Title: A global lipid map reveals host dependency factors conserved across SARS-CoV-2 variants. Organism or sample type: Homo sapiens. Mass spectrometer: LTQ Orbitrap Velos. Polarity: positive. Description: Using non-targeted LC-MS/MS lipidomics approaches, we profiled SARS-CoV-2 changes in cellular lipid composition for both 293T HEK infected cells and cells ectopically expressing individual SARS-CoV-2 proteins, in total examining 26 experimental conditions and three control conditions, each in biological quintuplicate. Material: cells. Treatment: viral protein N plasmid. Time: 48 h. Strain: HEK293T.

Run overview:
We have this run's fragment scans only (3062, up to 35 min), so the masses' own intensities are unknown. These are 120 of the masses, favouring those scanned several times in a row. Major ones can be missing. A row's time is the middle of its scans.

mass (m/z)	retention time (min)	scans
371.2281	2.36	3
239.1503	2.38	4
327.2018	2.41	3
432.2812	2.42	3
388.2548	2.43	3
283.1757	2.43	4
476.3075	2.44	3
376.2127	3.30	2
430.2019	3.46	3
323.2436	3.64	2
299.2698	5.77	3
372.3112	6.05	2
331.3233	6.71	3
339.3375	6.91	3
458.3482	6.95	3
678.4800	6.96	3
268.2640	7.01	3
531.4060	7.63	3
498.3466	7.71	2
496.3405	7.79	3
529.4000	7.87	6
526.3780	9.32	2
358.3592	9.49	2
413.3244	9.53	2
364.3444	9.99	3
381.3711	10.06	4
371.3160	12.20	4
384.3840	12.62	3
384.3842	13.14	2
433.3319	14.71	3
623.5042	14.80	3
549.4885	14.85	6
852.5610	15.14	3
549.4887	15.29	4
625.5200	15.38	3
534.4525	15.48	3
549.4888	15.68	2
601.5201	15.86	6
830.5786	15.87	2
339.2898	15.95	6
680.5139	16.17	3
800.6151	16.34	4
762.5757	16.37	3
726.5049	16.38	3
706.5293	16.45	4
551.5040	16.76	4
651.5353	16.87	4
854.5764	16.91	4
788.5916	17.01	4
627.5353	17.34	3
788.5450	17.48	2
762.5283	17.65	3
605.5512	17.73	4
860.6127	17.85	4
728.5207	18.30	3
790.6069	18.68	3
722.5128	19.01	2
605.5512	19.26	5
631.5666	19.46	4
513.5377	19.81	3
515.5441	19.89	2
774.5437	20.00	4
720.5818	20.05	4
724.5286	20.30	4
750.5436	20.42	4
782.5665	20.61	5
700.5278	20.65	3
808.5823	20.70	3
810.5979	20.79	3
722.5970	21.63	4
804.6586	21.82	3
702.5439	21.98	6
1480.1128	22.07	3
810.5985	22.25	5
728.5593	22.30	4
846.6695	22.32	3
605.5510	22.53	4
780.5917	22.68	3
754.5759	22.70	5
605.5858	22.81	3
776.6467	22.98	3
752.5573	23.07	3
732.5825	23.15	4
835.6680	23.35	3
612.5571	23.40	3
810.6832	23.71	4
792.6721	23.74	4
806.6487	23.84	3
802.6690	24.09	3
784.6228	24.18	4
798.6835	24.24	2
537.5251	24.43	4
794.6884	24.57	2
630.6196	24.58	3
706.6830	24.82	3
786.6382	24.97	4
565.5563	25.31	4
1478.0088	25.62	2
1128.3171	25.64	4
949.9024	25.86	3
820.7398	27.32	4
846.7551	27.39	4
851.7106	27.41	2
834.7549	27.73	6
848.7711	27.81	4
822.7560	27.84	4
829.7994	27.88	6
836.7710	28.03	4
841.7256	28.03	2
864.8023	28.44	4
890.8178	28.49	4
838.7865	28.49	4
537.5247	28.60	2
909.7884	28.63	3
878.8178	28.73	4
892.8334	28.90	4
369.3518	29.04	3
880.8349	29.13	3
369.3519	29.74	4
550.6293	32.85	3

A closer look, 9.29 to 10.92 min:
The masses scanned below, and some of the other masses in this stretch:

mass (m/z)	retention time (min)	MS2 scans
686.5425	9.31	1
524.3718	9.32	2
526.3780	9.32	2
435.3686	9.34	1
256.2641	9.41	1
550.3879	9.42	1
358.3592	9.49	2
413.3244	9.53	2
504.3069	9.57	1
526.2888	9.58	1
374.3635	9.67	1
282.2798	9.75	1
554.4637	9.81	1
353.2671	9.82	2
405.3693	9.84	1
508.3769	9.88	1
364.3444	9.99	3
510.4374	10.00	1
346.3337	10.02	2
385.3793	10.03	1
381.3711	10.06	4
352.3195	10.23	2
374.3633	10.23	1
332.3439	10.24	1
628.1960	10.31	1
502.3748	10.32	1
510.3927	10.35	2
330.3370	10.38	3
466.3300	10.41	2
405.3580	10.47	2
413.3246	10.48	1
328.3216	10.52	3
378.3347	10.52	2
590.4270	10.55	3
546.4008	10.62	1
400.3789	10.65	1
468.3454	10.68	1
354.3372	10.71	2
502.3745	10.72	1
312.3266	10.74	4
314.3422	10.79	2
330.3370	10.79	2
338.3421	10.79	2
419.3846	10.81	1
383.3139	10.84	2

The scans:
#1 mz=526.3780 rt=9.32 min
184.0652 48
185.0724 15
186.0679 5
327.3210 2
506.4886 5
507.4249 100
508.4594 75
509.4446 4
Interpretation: Best ion formula, uncertain: C26H55NO7P+. What was isolated is the M+2 isotope of that ion.

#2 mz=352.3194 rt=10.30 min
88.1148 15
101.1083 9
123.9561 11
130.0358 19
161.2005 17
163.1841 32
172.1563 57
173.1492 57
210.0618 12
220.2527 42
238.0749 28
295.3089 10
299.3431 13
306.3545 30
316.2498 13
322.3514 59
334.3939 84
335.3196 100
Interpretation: The ion is C20H43NNaO2+. Another ion of the same compound would help confirm this. Some main peaks are unassigned, so the spectrum may be mixed.

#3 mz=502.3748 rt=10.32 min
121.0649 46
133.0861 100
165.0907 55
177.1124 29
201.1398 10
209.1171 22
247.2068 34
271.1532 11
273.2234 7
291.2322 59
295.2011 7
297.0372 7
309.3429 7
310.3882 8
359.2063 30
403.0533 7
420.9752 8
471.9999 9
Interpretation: Tentatively CCCCCCCCCc1ccc(OCCOCCOCCOCCOCCOCCO)cc1 or a related isomer (C27H48O7, [M+NH4]+). Class: Benzene and substituted derivatives.
Peak formulas, by exact mass:
  359.2063 C18H31O7+
  247.2068 C17H27O+
  209.1171 C12H17O3+
  165.0907 C10H13O2+
  121.0649 C8H9O+
Chance of each structure for C27H48O7 [M+NH4]+:
  CCCCCCCCCc1ccc(OCCOCCOCCOCCOCCOCCO)cc1 (37%)
  CCCCCCC(C)(C)c1ccc(OCCOCCOCCOCCOCCOCCO)cc1 (29%)
  CCC(C)CCC(CC)c1ccc(OCCOCCOCCOCCOCCOCCO)cc1 (4%)
  not listed (30%)

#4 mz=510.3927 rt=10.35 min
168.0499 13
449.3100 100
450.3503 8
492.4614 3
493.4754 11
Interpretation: Best ion formula, uncertain: C26H57NO6P+. Some main peaks are unassigned, so the spectrum may be mixed.

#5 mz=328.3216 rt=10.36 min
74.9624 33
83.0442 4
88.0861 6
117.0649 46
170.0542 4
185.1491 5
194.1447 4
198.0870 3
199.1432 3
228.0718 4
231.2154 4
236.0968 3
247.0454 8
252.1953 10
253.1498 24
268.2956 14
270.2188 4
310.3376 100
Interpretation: Best ion formula, uncertain: C20H42NO2+. Some main peaks are unassigned, so the spectrum may be mixed.

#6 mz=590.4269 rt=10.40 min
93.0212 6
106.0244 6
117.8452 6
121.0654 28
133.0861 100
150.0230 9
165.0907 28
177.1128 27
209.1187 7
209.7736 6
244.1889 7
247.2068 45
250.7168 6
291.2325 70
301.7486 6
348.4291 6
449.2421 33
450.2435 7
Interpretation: Tentatively CCCCCCCCCc1ccc(OCCOCCOCCOCCOCCOCCOCCOCCO)cc1 or a related isomer (C31H56O9, [M+NH4]+).
Peak formulas, by exact mass:
  291.2325 C19H31O2+
  247.2068 C17H27O+
  165.0907 C10H13O2+
  121.0654 C8H9O+
Chance of each structure for C31H56O9 [M+NH4]+:
  CCCCCCCCCc1ccc(OCCOCCOCCOCCOCCOCCOCCOCCO)cc1 (32%)
  CCC(C)CCC(CC)c1ccc(OCCOCCOCCOCCOCCOCCOCCOCCO)cc1 (4%)
  CCCCCCC(C)(C)c1ccc(OCCOCCOCCOCCOCCOCCOCCOCCO)cc1 (4%)
  CCCCC(CCCC)c1ccc(OCCOCCOCCOCCOCCOCCOCCOCCO)cc1 (3%)
  not listed (57%)

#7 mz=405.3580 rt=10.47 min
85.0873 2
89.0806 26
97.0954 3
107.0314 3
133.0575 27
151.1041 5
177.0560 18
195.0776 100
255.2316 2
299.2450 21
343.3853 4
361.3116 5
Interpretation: The ion is C23H49O5+. A better scan would help confirm this. Some main peaks are unassigned, so the spectrum may be mixed.

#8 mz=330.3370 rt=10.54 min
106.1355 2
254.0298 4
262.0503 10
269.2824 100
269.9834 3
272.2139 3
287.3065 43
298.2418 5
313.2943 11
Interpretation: Best ion formula, uncertain: C20H44NO2+.

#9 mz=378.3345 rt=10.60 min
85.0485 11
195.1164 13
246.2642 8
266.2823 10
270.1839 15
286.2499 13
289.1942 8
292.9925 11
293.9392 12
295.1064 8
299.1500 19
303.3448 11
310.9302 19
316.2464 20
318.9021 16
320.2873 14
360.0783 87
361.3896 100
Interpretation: Best ion formula, uncertain: C22H45NNaO2+. Another ion of the same compound would help confirm this. Some main peaks are unassigned, so the spectrum may be mixed.

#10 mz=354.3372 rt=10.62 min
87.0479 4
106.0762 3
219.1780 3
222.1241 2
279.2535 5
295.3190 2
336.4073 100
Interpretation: Best ion formula, uncertain: C22H44NO2+. A better scan would help confirm this. Some main peaks are unassigned, so the spectrum may be mixed.

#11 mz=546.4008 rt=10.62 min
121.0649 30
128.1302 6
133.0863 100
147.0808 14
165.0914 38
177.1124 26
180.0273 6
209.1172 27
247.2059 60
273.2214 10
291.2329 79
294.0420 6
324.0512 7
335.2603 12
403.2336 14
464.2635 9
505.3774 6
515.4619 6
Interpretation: Tentatively CCCCCCCCCc1ccc(OCCOCCOCCOCCOCCOCCOCCO)cc1 or a related isomer (C29H52O8, [M+NH4]+).
Peak formulas, by exact mass:
  403.2336 C20H35O8+
  291.2329 C19H31O2+
  273.2214 C19H29O+
  247.2059 C17H27O+
  209.1172 C12H17O3+
  165.0914 C10H13O2+
  147.0808 C10H11O+
  121.0649 C8H9O+
Chance of each structure for C29H52O8 [M+NH4]+:
  CCCCCCCCCc1ccc(OCCOCCOCCOCCOCCOCCOCCO)cc1 (21%)
  CCCCCCC(C)(C)c1ccc(OCCOCCOCCOCCOCCOCCOCCO)cc1 (17%)
  not listed (62%)

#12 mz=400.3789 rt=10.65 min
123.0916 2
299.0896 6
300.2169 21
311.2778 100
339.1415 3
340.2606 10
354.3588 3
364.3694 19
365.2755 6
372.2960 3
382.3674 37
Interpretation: Best ion formula, uncertain: C24H50NO3+. Some main peaks are unassigned, so the spectrum may be mixed.

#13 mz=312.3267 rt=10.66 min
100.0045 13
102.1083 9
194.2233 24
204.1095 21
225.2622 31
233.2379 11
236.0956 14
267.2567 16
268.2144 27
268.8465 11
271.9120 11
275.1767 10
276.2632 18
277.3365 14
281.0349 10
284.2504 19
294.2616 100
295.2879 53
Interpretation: Best ion formula, uncertain: C20H42NO+. A better scan would help confirm this. Some main peaks are unassigned, so the spectrum may be mixed.

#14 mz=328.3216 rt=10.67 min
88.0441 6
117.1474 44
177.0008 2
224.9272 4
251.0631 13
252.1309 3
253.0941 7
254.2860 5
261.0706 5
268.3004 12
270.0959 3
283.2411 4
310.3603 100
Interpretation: Best ion formula, uncertain: C20H42NO2+. Some main peaks are unassigned, so the spectrum may be mixed.

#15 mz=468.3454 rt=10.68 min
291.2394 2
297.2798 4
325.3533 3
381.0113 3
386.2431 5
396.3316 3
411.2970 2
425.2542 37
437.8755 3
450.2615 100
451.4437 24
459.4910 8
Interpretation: Best ion formula, uncertain: C23H51NO6P+. A better scan would help confirm this. Some main peaks are unassigned, so the spectrum may be mixed.

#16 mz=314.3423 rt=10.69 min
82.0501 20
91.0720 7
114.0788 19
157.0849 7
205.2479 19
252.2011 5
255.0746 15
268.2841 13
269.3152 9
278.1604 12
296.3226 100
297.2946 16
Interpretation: Best ion formula, uncertain: C20H44NO+. A better scan would help confirm this. Some main peaks are unassigned, so the spectrum may be mixed.

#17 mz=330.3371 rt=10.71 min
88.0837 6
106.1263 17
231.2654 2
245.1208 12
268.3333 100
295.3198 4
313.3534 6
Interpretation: Best ion formula, uncertain: C20H44NO2+.

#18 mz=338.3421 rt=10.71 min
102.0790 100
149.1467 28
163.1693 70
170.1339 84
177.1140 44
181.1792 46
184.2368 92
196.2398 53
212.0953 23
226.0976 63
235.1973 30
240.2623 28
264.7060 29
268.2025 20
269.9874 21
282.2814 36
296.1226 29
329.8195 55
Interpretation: Best ion formula, uncertain: C22H44NO+. A better scan would help confirm this. Some main peaks are unassigned, so the spectrum may be mixed.

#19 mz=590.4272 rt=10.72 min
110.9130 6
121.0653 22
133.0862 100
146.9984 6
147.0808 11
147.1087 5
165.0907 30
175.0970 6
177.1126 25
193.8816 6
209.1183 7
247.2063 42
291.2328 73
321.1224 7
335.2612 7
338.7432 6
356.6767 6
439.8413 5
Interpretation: Tentatively CCCCCCCCCc1ccc(OCCOCCOCCOCCOCCOCCOCCOCCO)cc1 or a related isomer (C31H56O9, [M+NH4]+).
Peak formulas, by exact mass:
  291.2328 C19H31O2+
  247.2063 C17H27O+
  209.1183 C12H17O3+
  175.0970 C8H15O4+
  165.0907 C10H13O2+
  147.0808 C10H11O+
  121.0653 C8H9O+
Chance of each structure for C31H56O9 [M+NH4]+:
  CCCCCCCCCc1ccc(OCCOCCOCCOCCOCCOCCOCCOCCO)cc1 (34%)
  CCC(C)CCC(CC)c1ccc(OCCOCCOCCOCCOCCOCCOCCOCCO)cc1 (4%)
  CCCCCCC(C)(C)c1ccc(OCCOCCOCCOCCOCCOCCOCCOCCO)cc1 (4%)
  CCCCC(CCCC)c1ccc(OCCOCCOCCOCCOCCOCCOCCOCCO)cc1 (3%)
  not listed (55%)

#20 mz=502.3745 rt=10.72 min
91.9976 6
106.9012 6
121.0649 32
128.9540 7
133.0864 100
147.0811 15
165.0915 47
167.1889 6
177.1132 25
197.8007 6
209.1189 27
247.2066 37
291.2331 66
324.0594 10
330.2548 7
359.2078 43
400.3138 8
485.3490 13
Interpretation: Tentatively CCCCCCCCCc1ccc(OCCOCCOCCOCCOCCOCCO)cc1 or a related isomer (C27H48O7, [M+NH4]+). Class: Benzene and substituted derivatives.
Peak formulas, by exact mass:
  485.3490 C27H49O7+
  359.2078 C18H31O7+
  247.2066 C17H27O+
  165.0915 C10H13O2+
  147.0811 C10H11O+
  121.0649 C8H9O+
Chance of each structure for C27H48O7 [M+NH4]+:
  CCCCCCCCCc1ccc(OCCOCCOCCOCCOCCOCCO)cc1 (37%)
  CCCCCCC(C)(C)c1ccc(OCCOCCOCCOCCOCCOCCO)cc1 (29%)
  CCC(C)CCC(CC)c1ccc(OCCOCCOCCOCCOCCOCCO)cc1 (4%)
  not listed (30%)

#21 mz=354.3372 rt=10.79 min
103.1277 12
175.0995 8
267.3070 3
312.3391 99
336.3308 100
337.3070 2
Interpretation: Best ion formula, uncertain: C22H44NO2+.

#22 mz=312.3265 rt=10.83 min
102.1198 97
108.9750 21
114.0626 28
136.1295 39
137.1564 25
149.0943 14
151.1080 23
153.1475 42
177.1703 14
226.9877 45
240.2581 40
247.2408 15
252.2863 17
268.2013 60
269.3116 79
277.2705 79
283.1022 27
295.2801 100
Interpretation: Best ion formula, uncertain: C20H42NO+. A better scan would help confirm this. Some main peaks are unassigned, so the spectrum may be mixed.

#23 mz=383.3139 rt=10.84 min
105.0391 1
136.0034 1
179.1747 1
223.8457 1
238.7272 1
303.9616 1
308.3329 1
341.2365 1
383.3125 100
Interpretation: The ion is C21H44NaO4+. Another ion of the same compound would help confirm this.

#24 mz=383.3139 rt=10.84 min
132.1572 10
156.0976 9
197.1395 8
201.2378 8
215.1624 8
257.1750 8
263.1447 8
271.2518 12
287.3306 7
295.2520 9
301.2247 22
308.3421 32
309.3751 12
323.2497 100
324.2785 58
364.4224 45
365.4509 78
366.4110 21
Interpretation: The ion is C21H44NaO4+. Another ion of the same compound would help confirm this. Some main peaks are unassigned, so the spectrum may be mixed.

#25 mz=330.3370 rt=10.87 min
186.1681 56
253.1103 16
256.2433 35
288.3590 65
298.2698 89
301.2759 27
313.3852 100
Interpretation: Best ion formula, uncertain: C20H44NO2+. Some main peaks are unassigned, so the spectrum may be mixed.

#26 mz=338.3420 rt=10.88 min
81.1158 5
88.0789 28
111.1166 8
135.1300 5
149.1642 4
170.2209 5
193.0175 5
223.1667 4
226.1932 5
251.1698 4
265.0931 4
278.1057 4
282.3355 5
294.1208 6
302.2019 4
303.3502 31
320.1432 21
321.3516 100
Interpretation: Best ion formula, uncertain: C22H44NO+. A better scan would help confirm this. Some main peaks are unassigned, so the spectrum may be mixed.

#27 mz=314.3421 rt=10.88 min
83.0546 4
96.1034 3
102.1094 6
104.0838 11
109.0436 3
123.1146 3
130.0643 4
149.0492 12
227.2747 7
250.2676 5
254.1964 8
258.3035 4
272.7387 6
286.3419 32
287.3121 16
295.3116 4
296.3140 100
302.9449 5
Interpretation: Best ion formula, uncertain: C20H44NO+. A better scan would help confirm this. Some main peaks are unassigned, so the spectrum may be mixed.

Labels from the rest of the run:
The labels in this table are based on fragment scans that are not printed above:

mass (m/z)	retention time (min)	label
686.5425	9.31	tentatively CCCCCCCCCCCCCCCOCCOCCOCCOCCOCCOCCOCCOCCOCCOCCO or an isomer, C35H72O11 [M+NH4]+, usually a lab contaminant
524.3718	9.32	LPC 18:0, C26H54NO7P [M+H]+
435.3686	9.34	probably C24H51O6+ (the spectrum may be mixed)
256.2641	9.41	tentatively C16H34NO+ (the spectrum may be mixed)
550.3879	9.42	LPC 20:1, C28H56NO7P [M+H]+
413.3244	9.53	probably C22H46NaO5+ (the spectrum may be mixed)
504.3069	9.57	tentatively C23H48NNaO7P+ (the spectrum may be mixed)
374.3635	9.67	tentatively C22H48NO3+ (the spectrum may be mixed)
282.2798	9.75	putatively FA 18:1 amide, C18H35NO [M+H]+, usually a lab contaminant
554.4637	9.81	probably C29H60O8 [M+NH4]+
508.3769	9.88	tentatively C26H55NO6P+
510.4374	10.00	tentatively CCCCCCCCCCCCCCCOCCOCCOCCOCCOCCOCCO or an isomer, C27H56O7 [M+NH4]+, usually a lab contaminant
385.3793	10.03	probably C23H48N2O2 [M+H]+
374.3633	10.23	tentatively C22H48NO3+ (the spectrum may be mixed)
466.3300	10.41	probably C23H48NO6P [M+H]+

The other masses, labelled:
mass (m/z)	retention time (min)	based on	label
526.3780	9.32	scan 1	perhaps an isotope peak of C26H55NO7P+
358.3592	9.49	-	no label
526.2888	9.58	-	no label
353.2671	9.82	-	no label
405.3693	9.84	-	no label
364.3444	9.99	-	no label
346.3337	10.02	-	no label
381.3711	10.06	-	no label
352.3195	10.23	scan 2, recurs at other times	probably C20H43NNaO2+ (the spectrum may be mixed) (perhaps background, or a peak's tail)
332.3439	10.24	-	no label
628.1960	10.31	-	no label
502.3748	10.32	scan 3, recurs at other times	tentatively CCCCCCCCCc1ccc(OCCOCCOCCOCCOCCOCCO)cc1 or an isomer, C27H48O7 [M+NH4]+, usually a lab contaminant (perhaps background, or a peak's tail)
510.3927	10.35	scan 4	tentatively C26H57NO6P+ (the spectrum may be mixed)
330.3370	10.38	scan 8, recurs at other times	tentatively C20H44NO2+ (perhaps background, or a peak's tail)
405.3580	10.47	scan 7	probably C23H49O5+ (the spectrum may be mixed)
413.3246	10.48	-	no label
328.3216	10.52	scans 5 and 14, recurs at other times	tentatively C20H42NO2+ (the spectrum may be mixed) (perhaps background, or a peak's tail)
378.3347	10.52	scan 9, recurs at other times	tentatively C22H45NNaO2+ (the spectrum may be mixed) (perhaps background, or a peak's tail)
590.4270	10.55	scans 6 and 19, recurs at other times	tentatively CCCCCCCCCc1ccc(OCCOCCOCCOCCOCCOCCOCCOCCO)cc1 or an isomer, C31H56O9 [M+NH4]+, usually a lab contaminant (perhaps background, or a peak's tail)
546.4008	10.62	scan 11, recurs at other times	tentatively CCCCCCCCCc1ccc(OCCOCCOCCOCCOCCOCCOCCO)cc1 or an isomer, C29H52O8 [M+NH4]+, usually a lab contaminant (perhaps background, or a peak's tail)
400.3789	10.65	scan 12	tentatively C24H50NO3+ (the spectrum may be mixed)
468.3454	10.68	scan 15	tentatively C23H51NO6P+ (the spectrum may be mixed)
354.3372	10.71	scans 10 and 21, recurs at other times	tentatively C22H44NO2+ (the spectrum may be mixed) (perhaps background, or a peak's tail)
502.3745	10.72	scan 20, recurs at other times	tentatively CCCCCCCCCc1ccc(OCCOCCOCCOCCOCCOCCO)cc1 or an isomer, C27H48O7 [M+NH4]+, usually a lab contaminant (perhaps background, or a peak's tail)
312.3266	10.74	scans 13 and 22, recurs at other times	tentatively C20H42NO+ (the spectrum may be mixed) (perhaps background, or a peak's tail)
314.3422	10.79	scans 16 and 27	tentatively C20H44NO+ (the spectrum may be mixed)
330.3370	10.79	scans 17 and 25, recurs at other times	tentatively C20H44NO2+ (perhaps background, or a peak's tail)
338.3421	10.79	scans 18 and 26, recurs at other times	tentatively C22H44NO+ (the spectrum may be mixed) (perhaps background, or a peak's tail)
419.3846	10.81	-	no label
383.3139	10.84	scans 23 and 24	probably C21H44NaO4+